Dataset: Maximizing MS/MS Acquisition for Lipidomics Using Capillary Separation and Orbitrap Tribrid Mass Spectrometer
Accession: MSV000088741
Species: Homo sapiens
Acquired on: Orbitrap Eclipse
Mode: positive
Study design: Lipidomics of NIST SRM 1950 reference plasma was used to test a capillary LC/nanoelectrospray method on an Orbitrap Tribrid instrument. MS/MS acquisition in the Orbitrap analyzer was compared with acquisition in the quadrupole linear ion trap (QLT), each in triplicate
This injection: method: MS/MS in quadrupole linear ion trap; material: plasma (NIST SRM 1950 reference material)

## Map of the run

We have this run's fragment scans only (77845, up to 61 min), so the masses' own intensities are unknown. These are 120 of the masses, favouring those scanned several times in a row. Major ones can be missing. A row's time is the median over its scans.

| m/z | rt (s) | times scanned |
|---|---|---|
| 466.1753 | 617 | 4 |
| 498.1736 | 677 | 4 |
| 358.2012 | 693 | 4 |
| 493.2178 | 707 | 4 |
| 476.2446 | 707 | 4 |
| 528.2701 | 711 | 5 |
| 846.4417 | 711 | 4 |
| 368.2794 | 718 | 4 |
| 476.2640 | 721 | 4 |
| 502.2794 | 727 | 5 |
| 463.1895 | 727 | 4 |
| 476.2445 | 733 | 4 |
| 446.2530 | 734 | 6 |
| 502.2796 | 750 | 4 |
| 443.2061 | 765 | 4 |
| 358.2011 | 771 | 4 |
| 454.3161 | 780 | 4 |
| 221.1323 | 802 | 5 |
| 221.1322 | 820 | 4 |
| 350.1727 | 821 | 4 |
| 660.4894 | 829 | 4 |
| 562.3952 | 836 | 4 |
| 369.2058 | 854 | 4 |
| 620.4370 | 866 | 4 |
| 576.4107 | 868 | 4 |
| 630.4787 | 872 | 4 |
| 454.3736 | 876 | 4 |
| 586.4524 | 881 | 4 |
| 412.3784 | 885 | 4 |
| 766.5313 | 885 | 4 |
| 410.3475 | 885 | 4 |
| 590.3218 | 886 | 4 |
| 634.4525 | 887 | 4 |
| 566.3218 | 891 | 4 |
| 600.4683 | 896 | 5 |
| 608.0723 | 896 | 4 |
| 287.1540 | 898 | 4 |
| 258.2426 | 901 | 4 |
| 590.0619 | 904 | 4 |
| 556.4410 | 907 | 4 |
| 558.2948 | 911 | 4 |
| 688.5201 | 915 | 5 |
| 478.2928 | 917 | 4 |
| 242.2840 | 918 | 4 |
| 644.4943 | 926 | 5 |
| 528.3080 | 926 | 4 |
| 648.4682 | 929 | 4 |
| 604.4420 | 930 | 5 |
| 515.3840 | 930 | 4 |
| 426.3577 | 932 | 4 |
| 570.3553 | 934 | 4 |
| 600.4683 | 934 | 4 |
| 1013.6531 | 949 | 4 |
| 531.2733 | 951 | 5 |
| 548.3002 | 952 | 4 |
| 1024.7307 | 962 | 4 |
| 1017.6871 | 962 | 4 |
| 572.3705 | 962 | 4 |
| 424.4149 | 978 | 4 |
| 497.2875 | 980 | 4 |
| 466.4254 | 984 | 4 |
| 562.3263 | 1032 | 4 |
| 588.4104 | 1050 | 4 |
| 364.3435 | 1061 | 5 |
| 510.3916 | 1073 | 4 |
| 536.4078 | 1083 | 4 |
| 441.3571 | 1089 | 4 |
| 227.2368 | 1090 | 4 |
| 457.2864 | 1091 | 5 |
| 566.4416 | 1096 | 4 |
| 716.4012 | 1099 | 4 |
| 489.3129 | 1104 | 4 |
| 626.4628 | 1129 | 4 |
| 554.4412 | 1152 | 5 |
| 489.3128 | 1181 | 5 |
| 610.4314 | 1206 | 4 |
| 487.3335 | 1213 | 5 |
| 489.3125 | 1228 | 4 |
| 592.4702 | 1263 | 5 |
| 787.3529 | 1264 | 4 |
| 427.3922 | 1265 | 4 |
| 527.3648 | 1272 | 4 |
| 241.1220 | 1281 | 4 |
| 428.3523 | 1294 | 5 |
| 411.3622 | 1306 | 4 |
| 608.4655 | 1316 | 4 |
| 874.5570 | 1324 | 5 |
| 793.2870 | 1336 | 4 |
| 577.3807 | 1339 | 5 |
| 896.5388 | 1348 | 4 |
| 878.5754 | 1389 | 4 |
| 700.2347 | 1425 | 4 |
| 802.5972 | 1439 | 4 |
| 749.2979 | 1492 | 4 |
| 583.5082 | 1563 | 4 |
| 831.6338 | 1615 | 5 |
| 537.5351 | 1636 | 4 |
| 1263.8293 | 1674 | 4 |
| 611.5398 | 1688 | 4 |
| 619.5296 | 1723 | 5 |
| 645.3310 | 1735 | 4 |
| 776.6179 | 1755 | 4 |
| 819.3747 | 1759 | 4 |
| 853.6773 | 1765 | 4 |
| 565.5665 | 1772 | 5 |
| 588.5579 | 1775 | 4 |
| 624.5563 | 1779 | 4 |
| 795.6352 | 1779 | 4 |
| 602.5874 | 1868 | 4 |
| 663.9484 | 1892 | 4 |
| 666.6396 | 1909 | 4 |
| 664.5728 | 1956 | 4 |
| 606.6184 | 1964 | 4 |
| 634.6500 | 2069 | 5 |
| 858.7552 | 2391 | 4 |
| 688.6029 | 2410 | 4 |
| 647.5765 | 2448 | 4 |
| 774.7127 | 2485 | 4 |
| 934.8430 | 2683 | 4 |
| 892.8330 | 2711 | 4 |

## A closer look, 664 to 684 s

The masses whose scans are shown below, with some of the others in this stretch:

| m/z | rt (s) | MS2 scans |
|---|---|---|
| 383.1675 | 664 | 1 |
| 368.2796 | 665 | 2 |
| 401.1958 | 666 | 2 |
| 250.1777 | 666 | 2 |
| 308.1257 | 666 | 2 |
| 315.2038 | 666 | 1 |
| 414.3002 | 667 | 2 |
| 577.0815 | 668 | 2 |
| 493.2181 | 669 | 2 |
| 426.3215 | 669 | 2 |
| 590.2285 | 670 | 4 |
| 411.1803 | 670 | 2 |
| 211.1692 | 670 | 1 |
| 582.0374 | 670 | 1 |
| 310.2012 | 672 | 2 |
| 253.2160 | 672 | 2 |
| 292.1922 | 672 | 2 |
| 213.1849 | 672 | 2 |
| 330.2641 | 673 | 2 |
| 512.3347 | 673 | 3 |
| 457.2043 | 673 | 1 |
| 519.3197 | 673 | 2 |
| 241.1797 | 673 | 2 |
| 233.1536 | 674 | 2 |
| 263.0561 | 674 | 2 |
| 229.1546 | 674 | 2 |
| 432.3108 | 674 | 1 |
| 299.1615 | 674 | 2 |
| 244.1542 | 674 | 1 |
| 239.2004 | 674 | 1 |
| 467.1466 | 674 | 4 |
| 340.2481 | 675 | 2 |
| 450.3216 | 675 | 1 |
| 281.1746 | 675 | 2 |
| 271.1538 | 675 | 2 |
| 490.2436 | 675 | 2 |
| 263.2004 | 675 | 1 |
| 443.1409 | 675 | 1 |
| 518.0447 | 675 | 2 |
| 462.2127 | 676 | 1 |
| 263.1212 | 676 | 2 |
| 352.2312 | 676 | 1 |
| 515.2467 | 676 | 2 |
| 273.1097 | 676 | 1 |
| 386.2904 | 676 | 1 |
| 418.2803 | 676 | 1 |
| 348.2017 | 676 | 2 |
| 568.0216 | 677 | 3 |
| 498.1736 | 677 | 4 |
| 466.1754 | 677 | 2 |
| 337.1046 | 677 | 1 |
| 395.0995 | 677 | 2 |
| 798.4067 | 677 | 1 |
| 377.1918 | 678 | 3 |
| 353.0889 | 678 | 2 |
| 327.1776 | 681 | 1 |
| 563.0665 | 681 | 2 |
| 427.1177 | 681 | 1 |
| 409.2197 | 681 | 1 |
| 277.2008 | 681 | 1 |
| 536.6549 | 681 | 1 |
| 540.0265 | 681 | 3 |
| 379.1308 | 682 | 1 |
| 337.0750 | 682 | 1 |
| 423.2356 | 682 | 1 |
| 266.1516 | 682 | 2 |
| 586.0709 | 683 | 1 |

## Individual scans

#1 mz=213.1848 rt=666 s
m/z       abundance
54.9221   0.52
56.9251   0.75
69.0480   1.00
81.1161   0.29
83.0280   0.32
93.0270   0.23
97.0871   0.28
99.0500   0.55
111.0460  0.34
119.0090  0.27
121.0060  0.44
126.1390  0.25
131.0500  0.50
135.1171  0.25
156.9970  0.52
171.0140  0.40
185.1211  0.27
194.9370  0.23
Tentative composition C13H25O2+. Much of the strong signal is not assigned to this ion.

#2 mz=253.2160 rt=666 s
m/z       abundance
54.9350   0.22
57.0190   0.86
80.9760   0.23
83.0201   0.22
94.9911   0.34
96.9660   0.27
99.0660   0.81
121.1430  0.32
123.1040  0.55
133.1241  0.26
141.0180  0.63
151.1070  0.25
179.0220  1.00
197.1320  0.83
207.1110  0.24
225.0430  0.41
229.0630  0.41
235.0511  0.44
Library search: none. No formula scored well.

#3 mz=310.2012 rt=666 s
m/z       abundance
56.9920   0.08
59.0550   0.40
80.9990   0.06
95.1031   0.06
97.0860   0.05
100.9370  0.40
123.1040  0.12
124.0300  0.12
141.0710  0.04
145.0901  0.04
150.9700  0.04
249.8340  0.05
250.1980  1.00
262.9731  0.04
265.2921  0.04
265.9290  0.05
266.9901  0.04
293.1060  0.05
Tentative composition C17H28NO4+. Much of the strong signal is not assigned to this ion.

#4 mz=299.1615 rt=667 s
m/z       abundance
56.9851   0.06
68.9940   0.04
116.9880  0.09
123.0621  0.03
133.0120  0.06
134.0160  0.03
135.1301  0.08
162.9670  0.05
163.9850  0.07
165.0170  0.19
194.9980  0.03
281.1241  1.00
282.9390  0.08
Tentative composition C17H24NaO3+. Another ion of the same compound would help confirm this. Much of the strong signal is not assigned to this ion.

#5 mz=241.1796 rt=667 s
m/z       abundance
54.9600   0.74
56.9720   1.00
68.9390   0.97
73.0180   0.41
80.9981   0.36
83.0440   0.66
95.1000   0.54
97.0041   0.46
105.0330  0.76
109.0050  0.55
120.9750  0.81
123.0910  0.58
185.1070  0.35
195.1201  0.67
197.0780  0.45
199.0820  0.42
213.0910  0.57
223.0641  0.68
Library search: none. No formula scored well.

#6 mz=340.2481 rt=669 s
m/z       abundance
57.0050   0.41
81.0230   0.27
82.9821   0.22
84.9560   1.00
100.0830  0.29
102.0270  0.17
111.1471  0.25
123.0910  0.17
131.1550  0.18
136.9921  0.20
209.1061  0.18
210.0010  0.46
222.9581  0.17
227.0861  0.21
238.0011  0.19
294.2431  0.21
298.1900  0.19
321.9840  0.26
Tentative composition C19H34NO4+.

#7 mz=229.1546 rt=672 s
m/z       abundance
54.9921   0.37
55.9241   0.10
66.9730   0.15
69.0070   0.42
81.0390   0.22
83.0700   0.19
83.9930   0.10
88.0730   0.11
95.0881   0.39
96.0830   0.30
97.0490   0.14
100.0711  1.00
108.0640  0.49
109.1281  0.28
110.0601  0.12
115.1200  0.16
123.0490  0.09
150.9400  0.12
Tentative composition C11H21N2O3+. This scan alone may not settle the call.

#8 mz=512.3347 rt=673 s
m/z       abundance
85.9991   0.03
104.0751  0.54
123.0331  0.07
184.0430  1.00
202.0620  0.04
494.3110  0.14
Tentative composition C24H51NO8P+.

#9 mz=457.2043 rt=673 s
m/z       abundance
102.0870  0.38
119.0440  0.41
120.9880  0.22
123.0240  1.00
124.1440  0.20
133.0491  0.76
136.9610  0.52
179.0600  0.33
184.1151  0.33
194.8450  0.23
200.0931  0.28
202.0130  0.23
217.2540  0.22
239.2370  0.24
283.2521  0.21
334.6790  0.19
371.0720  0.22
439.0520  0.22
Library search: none. No formula scored well.

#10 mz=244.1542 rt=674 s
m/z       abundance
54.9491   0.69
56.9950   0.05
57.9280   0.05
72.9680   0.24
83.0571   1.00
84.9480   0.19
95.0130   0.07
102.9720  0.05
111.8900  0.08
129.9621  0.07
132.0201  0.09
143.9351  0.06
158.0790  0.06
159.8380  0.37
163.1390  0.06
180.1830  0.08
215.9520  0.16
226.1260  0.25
Tentative composition C12H22NO4+. Much of the strong signal is not assigned to this ion.

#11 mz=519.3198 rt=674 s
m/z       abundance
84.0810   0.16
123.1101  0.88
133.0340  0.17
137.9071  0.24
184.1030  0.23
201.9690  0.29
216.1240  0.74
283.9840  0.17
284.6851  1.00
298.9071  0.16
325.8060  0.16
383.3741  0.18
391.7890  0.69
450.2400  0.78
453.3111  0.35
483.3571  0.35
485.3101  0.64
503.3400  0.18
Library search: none. No formula scored well.

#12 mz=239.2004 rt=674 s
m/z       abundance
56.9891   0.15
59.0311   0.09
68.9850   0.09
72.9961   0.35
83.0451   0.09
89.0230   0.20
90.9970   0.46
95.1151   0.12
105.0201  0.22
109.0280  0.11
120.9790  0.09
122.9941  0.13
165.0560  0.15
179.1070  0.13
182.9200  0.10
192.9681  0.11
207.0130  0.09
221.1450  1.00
Tentative composition C15H27O2+. Much of the strong signal is not assigned to this ion.

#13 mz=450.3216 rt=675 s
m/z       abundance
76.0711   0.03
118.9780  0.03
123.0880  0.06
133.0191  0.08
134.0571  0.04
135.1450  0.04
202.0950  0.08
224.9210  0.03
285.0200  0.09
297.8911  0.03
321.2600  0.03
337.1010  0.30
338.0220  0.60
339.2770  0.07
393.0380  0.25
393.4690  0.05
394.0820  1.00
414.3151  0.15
Tentative composition C26H44NO5+. Another ion of the same compound would help confirm this.

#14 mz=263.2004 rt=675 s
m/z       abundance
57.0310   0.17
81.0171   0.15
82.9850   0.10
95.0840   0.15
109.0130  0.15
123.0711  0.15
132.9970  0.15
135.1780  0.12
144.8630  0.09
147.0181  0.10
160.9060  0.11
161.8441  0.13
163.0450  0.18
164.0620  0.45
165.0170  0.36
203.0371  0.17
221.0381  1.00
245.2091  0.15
Tentative composition C17H27O2+.

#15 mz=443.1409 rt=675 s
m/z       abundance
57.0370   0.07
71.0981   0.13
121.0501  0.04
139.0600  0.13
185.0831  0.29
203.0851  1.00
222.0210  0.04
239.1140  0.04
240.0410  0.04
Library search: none. Candidate ion formulas, none certain: C17H23N4O10+, score 0.32.

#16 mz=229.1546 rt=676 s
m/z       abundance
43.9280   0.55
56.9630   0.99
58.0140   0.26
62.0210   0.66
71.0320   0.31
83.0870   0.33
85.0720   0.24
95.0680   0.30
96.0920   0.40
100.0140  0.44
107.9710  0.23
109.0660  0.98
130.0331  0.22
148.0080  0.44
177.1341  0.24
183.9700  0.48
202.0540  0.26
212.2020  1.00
Tentative composition C11H21N2O3+. This scan alone may not settle the call. Much of the strong signal is not assigned to this ion.

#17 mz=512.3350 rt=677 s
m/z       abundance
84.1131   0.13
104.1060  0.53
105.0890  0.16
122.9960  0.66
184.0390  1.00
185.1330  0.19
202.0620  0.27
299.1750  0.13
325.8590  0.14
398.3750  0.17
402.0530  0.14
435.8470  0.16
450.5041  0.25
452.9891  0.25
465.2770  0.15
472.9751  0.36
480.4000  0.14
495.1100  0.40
Tentative composition C24H51NO8P+. Much of the strong signal is not assigned to this ion.

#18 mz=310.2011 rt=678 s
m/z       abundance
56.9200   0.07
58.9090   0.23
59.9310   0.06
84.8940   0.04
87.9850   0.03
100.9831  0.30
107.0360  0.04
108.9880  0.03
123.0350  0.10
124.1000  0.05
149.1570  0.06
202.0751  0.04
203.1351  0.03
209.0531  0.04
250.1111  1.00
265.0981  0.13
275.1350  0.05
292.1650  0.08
Tentative composition C17H28NO4+. This scan alone may not settle the call. Much of the strong signal is not assigned to this ion.

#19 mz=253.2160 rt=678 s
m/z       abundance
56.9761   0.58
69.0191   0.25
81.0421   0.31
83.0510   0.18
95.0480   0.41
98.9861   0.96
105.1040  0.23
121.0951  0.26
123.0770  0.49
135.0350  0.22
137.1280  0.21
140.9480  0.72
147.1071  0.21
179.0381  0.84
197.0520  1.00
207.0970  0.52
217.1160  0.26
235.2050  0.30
Tentative composition C16H29O2+. Much of the strong signal is not assigned to this ion.

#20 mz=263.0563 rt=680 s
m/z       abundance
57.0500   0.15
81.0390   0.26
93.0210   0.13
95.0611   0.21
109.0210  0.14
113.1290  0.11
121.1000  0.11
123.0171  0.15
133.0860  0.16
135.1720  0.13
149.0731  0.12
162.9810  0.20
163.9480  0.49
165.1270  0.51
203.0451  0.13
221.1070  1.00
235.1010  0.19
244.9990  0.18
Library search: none. No formula scored well.

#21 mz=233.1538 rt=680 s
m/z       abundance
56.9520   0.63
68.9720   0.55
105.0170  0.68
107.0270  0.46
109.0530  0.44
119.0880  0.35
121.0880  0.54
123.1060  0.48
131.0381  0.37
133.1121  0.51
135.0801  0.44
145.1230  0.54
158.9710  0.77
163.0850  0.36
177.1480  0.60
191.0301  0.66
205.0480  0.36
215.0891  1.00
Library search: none. No formula scored well.

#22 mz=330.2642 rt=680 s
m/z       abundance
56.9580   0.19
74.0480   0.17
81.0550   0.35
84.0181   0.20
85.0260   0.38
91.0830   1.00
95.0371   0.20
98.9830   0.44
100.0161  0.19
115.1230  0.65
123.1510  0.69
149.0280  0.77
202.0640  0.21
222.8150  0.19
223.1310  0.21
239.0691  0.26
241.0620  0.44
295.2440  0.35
Tentative composition C18H36NO4+. Much of the strong signal is not assigned to this ion.

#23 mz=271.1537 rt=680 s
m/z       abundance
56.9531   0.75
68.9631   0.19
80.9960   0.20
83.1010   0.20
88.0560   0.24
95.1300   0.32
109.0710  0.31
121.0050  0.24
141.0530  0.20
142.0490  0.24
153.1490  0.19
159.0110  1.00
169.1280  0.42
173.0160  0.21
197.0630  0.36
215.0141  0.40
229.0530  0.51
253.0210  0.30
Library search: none. No formula scored well.

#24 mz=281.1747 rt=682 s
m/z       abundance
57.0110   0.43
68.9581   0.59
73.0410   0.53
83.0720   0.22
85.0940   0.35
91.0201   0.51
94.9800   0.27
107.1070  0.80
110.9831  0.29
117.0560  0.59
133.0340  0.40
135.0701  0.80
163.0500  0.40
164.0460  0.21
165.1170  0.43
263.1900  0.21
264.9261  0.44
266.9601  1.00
Tentative composition C16H25O4+. This scan alone may not settle the call. Much of the strong signal is not assigned to this ion.

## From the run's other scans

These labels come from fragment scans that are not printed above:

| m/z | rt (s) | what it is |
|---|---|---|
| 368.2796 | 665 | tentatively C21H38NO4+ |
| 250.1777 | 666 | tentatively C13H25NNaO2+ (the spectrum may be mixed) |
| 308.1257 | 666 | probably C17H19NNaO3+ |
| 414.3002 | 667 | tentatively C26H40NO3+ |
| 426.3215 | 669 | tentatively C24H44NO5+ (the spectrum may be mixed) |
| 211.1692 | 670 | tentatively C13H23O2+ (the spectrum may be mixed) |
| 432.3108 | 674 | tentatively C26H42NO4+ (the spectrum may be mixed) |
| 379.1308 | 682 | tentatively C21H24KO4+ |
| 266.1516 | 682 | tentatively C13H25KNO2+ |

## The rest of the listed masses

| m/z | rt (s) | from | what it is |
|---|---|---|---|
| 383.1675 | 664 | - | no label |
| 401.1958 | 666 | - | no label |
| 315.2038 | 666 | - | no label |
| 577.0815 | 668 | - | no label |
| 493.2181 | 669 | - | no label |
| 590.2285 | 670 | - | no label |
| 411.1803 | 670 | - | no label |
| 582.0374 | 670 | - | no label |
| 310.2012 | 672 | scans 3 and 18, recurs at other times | tentatively C17H28NO4+ (the spectrum may be mixed) (perhaps background, or a peak's tail) |
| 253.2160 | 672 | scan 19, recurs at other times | tentatively C16H29O2+ (the spectrum may be mixed) (perhaps background, or a peak's tail) |
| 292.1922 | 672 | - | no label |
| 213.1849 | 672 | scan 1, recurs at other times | tentatively C13H25O2+ (the spectrum may be mixed) (perhaps background, or a peak's tail) |
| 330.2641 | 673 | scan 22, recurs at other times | tentatively C18H36NO4+ (the spectrum may be mixed) (perhaps background, or a peak's tail) |
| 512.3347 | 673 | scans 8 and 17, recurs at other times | tentatively C24H51NO8P+ (perhaps background, or a peak's tail) |
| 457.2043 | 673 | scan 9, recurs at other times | no label (perhaps background, or a peak's tail) |
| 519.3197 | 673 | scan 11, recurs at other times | no label (perhaps background, or a peak's tail) |
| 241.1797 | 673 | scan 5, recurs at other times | no label (perhaps background, or a peak's tail) |
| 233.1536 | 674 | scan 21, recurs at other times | no label (perhaps background, or a peak's tail) |
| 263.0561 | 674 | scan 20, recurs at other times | no label (perhaps background, or a peak's tail) |
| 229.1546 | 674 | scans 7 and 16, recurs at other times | tentatively C11H21N2O3+ (perhaps background, or a peak's tail) |
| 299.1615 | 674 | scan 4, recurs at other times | tentatively C17H24NaO3+ (the spectrum may be mixed) (perhaps background, or a peak's tail) |
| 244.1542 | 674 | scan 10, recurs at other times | tentatively C12H22NO4+ (the spectrum may be mixed) (perhaps background, or a peak's tail) |
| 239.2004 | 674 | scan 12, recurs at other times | tentatively C15H27O2+ (the spectrum may be mixed) (perhaps background, or a peak's tail) |
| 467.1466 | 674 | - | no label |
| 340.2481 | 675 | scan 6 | tentatively C19H34NO4+ |
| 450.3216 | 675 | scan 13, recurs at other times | tentatively C26H44NO5+ (perhaps background, or a peak's tail) |
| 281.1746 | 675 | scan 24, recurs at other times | tentatively C16H25O4+ (the spectrum may be mixed) (perhaps background, or a peak's tail) |
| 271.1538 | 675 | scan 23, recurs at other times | no label (perhaps background, or a peak's tail) |
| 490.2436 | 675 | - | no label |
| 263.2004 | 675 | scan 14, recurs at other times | tentatively C17H27O2+ (perhaps background, or a peak's tail) |
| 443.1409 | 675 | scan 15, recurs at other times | no label (perhaps background, or a peak's tail) |
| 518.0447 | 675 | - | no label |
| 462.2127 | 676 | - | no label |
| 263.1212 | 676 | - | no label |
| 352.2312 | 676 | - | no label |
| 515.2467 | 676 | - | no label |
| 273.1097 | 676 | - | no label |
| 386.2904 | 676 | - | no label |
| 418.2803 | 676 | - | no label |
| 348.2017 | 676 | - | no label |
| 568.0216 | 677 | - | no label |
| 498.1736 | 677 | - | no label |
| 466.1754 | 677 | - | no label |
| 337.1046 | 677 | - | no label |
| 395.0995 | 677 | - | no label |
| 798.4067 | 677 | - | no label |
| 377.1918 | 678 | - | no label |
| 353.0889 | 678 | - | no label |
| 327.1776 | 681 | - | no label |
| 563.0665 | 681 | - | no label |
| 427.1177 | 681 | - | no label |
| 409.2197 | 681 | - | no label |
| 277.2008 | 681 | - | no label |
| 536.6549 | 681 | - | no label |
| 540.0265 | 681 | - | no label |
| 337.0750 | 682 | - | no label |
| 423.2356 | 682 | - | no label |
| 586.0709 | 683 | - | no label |